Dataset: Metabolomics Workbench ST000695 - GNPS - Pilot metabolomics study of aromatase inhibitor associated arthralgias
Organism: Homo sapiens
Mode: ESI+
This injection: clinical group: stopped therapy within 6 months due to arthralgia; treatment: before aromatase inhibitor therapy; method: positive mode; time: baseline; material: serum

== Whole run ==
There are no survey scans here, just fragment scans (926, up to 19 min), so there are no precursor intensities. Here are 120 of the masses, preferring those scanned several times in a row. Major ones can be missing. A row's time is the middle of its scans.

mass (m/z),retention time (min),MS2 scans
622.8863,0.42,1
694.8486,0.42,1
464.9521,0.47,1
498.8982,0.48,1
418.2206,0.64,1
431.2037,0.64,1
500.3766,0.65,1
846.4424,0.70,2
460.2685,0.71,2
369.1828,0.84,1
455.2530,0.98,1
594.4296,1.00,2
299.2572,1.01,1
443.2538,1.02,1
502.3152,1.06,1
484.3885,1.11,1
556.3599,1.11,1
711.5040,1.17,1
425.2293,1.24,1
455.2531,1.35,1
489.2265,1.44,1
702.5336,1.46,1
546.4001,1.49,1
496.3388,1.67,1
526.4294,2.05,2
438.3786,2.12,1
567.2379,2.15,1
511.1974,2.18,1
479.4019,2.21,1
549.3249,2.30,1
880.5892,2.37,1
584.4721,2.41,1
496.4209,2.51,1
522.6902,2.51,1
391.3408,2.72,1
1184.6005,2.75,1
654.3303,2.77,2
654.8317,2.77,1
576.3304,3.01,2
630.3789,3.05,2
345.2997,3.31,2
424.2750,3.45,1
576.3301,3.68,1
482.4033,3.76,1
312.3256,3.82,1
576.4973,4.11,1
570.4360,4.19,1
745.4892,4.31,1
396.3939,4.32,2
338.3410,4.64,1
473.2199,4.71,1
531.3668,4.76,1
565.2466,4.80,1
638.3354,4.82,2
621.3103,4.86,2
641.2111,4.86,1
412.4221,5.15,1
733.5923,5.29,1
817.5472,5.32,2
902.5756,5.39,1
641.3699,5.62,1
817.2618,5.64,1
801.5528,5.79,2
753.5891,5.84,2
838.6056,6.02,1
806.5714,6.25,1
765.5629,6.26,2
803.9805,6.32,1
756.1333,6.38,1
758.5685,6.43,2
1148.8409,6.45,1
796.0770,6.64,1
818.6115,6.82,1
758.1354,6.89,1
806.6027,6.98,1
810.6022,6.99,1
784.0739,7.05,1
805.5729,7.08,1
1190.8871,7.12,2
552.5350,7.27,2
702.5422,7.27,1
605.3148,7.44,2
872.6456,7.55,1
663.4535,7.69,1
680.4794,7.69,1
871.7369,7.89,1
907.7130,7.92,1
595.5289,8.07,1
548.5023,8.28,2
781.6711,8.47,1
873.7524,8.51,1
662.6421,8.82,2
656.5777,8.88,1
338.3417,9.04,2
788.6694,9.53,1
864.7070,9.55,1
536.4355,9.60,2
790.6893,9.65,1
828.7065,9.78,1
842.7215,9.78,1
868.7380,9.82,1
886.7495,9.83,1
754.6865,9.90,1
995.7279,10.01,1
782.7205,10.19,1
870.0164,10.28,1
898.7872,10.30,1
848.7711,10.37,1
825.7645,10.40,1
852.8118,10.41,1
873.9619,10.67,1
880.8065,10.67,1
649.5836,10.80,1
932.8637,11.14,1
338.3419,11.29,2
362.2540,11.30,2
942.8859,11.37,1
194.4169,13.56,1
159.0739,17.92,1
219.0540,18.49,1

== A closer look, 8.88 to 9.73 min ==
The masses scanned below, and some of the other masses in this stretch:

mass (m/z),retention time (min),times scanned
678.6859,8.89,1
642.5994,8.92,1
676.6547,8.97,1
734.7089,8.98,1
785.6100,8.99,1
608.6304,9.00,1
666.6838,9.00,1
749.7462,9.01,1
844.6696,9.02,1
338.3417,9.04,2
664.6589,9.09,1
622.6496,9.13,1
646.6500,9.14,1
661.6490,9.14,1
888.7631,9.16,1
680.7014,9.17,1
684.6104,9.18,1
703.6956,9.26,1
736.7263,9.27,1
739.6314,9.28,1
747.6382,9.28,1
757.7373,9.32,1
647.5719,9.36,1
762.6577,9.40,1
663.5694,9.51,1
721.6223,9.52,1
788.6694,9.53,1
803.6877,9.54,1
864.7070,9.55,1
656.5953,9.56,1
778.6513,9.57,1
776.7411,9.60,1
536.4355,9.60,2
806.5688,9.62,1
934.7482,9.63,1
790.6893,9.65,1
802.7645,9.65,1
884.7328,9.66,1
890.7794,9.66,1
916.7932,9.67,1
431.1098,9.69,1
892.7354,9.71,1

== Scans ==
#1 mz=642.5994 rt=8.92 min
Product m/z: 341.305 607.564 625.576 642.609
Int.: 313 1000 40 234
Level 3: DG 18:0_18:0 | C39H76O5 | [M+NH4]+. The spectrum gives chain length, not branching or attachment site.
Fragment ions: m/z 341.305 C21H41O3+; m/z 607.564 C39H75O4+ (loss of H2O + NH3); m/z 625.576 C39H77O5+ (loss of NH3); m/z 642.609 precursor

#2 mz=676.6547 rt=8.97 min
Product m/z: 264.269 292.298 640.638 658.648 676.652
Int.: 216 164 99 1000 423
Tentatively the lipid Cer 44:2;O2 (C44H85NO3, [M+H]+).
Fragment ions: m/z 264.269 C18H34N+; m/z 640.638 C44H82NO+ (loss of 2 H2O); m/z 658.648 C44H84NO2+ (loss of H2O)

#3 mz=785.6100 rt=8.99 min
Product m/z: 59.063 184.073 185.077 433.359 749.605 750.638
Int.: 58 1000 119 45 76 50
Tentatively the lipid SM 39:3;O3 (C44H85N2O7P, [M+H]+).
Fragment ions: m/z 184.073 C5H15NO4P+

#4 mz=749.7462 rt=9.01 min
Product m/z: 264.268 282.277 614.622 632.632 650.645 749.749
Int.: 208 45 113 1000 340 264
Lipid Cer 48:2;O2 (C48H93NO3, [M+NH4]+); chains and positions are not fixed.
Fragment ions: m/z 264.268 C18H34N+; m/z 632.632 C42H82NO2+; m/z 650.645 C42H84NO3+ (loss of C6H13N); m/z 749.749 precursor

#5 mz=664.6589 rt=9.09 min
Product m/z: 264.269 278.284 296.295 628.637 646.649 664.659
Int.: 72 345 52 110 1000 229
Likely formula C43H85NO3 ([M+H]+, ion C43H86NO3+). Class: Sphingolipids.
Fragment ions: m/z 264.269 C18H34N+; m/z 278.284 C19H36N+; m/z 296.295 C19H38NO+; m/z 628.637 C43H82NO+ (loss of 2 H2O); m/z 646.649 C43H84NO2+ (loss of H2O); m/z 664.659 precursor

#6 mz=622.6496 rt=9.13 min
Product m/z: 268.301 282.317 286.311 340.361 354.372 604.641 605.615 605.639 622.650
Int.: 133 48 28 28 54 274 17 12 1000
Likely formula C41H83NO2 ([M+H]+, ion C41H84NO2+).
Candidates for C41H83NO2 [M+H]+, with the chance of each: CCCCCCCCCCCCCCCCCCCCCCC(=O)NC(C)C(O)CCCCCCCCCCCCCCC (in silico) (11%); something else (89%)
Fragment ions: m/z 268.301 C18H38N+; m/z 282.317 C19H40N+; m/z 286.311 C18H40NO+; m/z 354.372 C23H48NO+; m/z 604.641 C41H82NO+ (loss of H2O); m/z 622.650 precursor

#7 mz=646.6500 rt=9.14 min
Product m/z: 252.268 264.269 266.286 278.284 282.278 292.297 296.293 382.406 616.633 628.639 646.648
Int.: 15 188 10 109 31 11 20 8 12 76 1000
Comes out with scan 5, and together they fit one molecule, C43H85NO3, as [M+H]+ there and [M+H-H2O]+ here. So this ion is probably C43H84NO2+.
Fragment ions: m/z 252.268 C17H34N+; m/z 264.269 C18H34N+; m/z 266.286 C18H36N+; m/z 278.284 C19H36N+; m/z 282.278 C18H36NO+; m/z 296.293 C19H38NO+; m/z 382.406 C25H52NO+; m/z 628.639 C43H82NO+ (loss of H2O); m/z 646.648 precursor

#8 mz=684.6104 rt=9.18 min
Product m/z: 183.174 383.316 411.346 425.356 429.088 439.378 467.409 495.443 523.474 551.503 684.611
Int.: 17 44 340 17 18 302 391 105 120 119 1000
Lipid: TG 38:0 (C41H78O6, [M+NH4]+). Sum composition; the individual chains are not resolved.
Fragment ions: m/z 183.174 C12H23O+; m/z 383.316 C23H43O4+; m/z 411.346 C25H47O4+; m/z 439.378 C27H51O4+; m/z 467.409 C29H55O4+; m/z 495.443 C31H59O4+; m/z 523.474 C33H63O4+; m/z 551.503 C35H67O4+; m/z 684.611 precursor

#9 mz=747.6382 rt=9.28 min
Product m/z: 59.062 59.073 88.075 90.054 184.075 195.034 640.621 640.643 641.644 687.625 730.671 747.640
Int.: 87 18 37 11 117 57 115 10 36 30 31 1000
sphingomyelin; SM 37:0;O2; C42H87N2O6P; [M+H]+. Only the total of carbons and double bonds is known.
Fragment ions: m/z 88.075 C4H10NO+; m/z 184.075 C12H10NO+; m/z 747.640 precursor

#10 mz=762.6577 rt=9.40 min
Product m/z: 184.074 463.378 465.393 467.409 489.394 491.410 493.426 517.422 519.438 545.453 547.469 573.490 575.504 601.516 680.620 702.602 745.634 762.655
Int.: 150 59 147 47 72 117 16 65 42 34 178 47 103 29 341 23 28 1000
Precursor ion composition C47H88NO6+; no structure assigned.
Fragment ions: m/z 463.378 C29H51O4+; m/z 465.393 C29H53O4+; m/z 467.409 C29H55O4+; m/z 489.394 C31H53O4+; m/z 491.410 C31H55O4+; m/z 493.426 C31H57O4+; m/z 519.438 C33H59O4+; m/z 547.469 C35H63O4+; m/z 573.490 C37H65O4+; m/z 575.504 C37H67O4+; m/z 601.516 C39H69O4+; m/z 680.620 C42H82NO5+ (loss of C5H6O); m/z 702.602 C44H80NO5+ (loss of C3H8O); m/z 745.634 C47H85O6+ (loss of NH3); m/z 762.655 precursor

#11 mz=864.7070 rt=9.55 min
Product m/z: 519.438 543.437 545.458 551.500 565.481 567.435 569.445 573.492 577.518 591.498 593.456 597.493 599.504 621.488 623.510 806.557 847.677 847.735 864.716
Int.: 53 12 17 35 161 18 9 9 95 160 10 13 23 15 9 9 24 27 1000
Tentative composition C55H94NO6+.
Fragment ions: m/z 519.438 C33H59O4+; m/z 545.458 C35H61O4+; m/z 551.500 C35H67O4+; m/z 565.481 C35H65O5+; m/z 577.518 C37H69O4+; m/z 591.498 C37H67O5+; m/z 593.456 C39H61O4+; m/z 597.493 C39H65O4+; m/z 599.504 C39H67O4+; m/z 621.488 C41H65O4+; m/z 847.677 C55H91O6+ (loss of NH3); m/z 864.716 precursor

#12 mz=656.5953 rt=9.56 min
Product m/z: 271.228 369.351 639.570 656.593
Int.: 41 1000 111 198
Likely formula C43H74O3 ([M+NH4]+, ion C43H78NO3+). Class: Steroids and steroid derivatives.
Fragment ions: m/z 271.228 C16H31O3+; m/z 369.351 C27H45+; m/z 639.570 C43H75O3+ (loss of NH3); m/z 656.593 precursor

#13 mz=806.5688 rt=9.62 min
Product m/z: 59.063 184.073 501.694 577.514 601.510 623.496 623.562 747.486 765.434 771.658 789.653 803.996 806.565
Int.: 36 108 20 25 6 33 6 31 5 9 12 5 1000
phosphatidylcholine; PC 38:6; C46H80NO8P; [M+H]+.
Fragment ions: m/z 184.073 C5H15NO4P+; m/z 623.562 C39H75O5+; m/z 806.565 precursor

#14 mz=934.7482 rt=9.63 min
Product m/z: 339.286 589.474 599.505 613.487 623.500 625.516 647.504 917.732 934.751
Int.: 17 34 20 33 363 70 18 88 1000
Likely formula C59H96O7 ([M+NH4]+, ion C59H100NO7+). Class: Glycerolipids.
Fragment ions: m/z 599.505 C39H67O4+; m/z 623.500 C41H67O4+; m/z 625.516 C41H69O4+; m/z 647.504 C43H67O4+; m/z 934.751 precursor

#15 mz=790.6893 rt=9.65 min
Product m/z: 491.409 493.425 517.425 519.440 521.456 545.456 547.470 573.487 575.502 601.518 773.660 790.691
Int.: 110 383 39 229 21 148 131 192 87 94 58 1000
triacylglycerol; TG 46:3; C49H88O6; [M+NH4]+.
Fragment ions: m/z 491.409 C31H55O4+; m/z 493.425 C31H57O4+; m/z 517.425 C33H57O4+; m/z 519.440 C33H59O4+; m/z 521.456 C33H61O4+; m/z 545.456 C35H61O4+; m/z 547.470 C35H63O4+; m/z 573.487 C37H65O4+; m/z 575.502 C37H67O4+; m/z 601.518 C39H69O4+; m/z 790.691 precursor

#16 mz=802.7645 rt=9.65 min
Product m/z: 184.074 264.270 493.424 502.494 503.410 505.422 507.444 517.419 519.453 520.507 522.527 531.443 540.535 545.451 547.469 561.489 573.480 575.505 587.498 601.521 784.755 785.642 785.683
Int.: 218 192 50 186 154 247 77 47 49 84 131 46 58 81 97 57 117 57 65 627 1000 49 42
Likely formula C52H99NO4 ([M+H]+, ion C52H100NO4+). A better scan would help confirm this.
Candidates for C52H99NO4 [M+H]+, with the chance of each: CCCCCCCCC=CCCCCCCCC(=O)OCC(NC(=O)CCCCCCCCCCCCCCC)C(O)C=CCCCCCCCCCCCCC (42%); CCCCCCCCC=CCCCCCCCC(=O)NC(COC(=O)CCCCCCCCCCCCCCC)C(O)C=CCCCCCCCCCCCCC (13%); something else (45%)
Fragment ions: m/z 264.270 C18H34N+; m/z 493.424 C31H57O4+; m/z 505.422 C32H57O4+; m/z 507.444 C32H59O4+; m/z 520.507 C34H66NO2+; m/z 522.527 C34H68NO2+; m/z 540.535 C34H70NO3+; m/z 547.469 C35H63O4+; m/z 561.489 C36H65O4+; m/z 575.505 C37H67O4+; m/z 784.755 C52H98NO3+ (loss of H2O)

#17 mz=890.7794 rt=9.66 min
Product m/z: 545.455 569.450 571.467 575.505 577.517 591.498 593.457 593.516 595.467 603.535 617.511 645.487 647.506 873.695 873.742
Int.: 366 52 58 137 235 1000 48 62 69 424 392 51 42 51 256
The ion is C55H104NO7+. Class: Glycerolipids.
Fragment ions: m/z 545.455 C35H61O4+; m/z 575.505 C37H67O4+; m/z 577.517 C37H69O4+; m/z 591.498 C37H67O5+; m/z 593.516 C37H69O5+; m/z 603.535 C39H71O4+; m/z 617.511 C39H69O5+

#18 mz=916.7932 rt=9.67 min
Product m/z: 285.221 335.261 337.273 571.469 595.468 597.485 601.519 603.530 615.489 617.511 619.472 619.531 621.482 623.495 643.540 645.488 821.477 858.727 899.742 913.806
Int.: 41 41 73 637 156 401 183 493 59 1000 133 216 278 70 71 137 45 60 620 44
The ion is C57H106NO7+. A better scan would help confirm this.

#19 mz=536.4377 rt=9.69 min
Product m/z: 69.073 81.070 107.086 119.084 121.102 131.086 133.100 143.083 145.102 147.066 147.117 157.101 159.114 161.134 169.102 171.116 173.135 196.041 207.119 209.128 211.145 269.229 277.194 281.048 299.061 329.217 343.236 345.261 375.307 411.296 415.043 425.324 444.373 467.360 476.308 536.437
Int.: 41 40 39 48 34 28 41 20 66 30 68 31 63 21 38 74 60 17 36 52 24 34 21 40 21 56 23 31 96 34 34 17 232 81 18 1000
By mass alone: 169.102 C13H13+, 157.101 C12H13+, 147.117 C11H15+, 145.102 C11H13+, 131.086 C10H11+, 121.102 C9H13+, 107.086 C8H11+, 81.070 C6H9+. No confident formula. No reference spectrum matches.

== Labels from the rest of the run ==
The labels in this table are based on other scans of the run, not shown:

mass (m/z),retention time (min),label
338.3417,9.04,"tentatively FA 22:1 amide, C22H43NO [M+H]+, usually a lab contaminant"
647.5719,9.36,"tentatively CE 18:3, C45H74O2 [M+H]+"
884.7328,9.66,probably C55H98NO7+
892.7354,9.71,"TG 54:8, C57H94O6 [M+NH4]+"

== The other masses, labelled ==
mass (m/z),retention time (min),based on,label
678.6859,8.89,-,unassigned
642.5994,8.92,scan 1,"DG 18:0_18:0, C39H76O5 [M+NH4]+"
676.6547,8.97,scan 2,"tentatively Cer 44:2;O2, C44H85NO3 [M+H]+"
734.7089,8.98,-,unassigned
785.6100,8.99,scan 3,"tentatively SM 39:3;O3, C44H85N2O7P [M+H]+"
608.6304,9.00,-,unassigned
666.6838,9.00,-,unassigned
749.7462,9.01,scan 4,"Cer 48:2;O2, C48H93NO3 [M+NH4]+"
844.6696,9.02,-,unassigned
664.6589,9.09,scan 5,probably C43H85NO3 [M+H]+
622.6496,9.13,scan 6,probably C41H83NO2 [M+H]+
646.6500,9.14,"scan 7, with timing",probably [M+H-H2O]+ of the molecule that gives 664.6589 (C43H85NO3)
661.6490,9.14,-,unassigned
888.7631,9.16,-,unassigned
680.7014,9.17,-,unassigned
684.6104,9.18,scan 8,"TG 38:0, C41H78O6 [M+NH4]+"
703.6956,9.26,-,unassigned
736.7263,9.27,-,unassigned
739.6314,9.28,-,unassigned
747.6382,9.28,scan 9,"SM 37:0;O2, C42H87N2O6P [M+H]+"
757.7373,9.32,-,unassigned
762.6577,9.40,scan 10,C47H88NO6+
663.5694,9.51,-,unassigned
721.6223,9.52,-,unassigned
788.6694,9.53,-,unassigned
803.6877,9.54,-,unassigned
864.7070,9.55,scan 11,tentatively C55H94NO6+
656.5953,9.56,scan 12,probably C43H74O3 [M+NH4]+
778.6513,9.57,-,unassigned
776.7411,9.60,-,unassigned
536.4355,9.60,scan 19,unassigned
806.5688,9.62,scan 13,"PC 38:6, C46H80NO8P [M+H]+"
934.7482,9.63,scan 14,probably C59H96O7 [M+NH4]+
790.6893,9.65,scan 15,"TG 46:3, C49H88O6 [M+NH4]+"
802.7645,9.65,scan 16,probably C52H99NO4 [M+H]+
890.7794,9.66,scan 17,C55H104NO7+
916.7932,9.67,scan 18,probably C57H106NO7+
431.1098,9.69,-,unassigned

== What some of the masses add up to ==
- At 9.09 min, 2 masses probably come from one molecule, C43H85NO3: 664.6589 [M+H]+ and 646.6500 [M+H-H2O]+.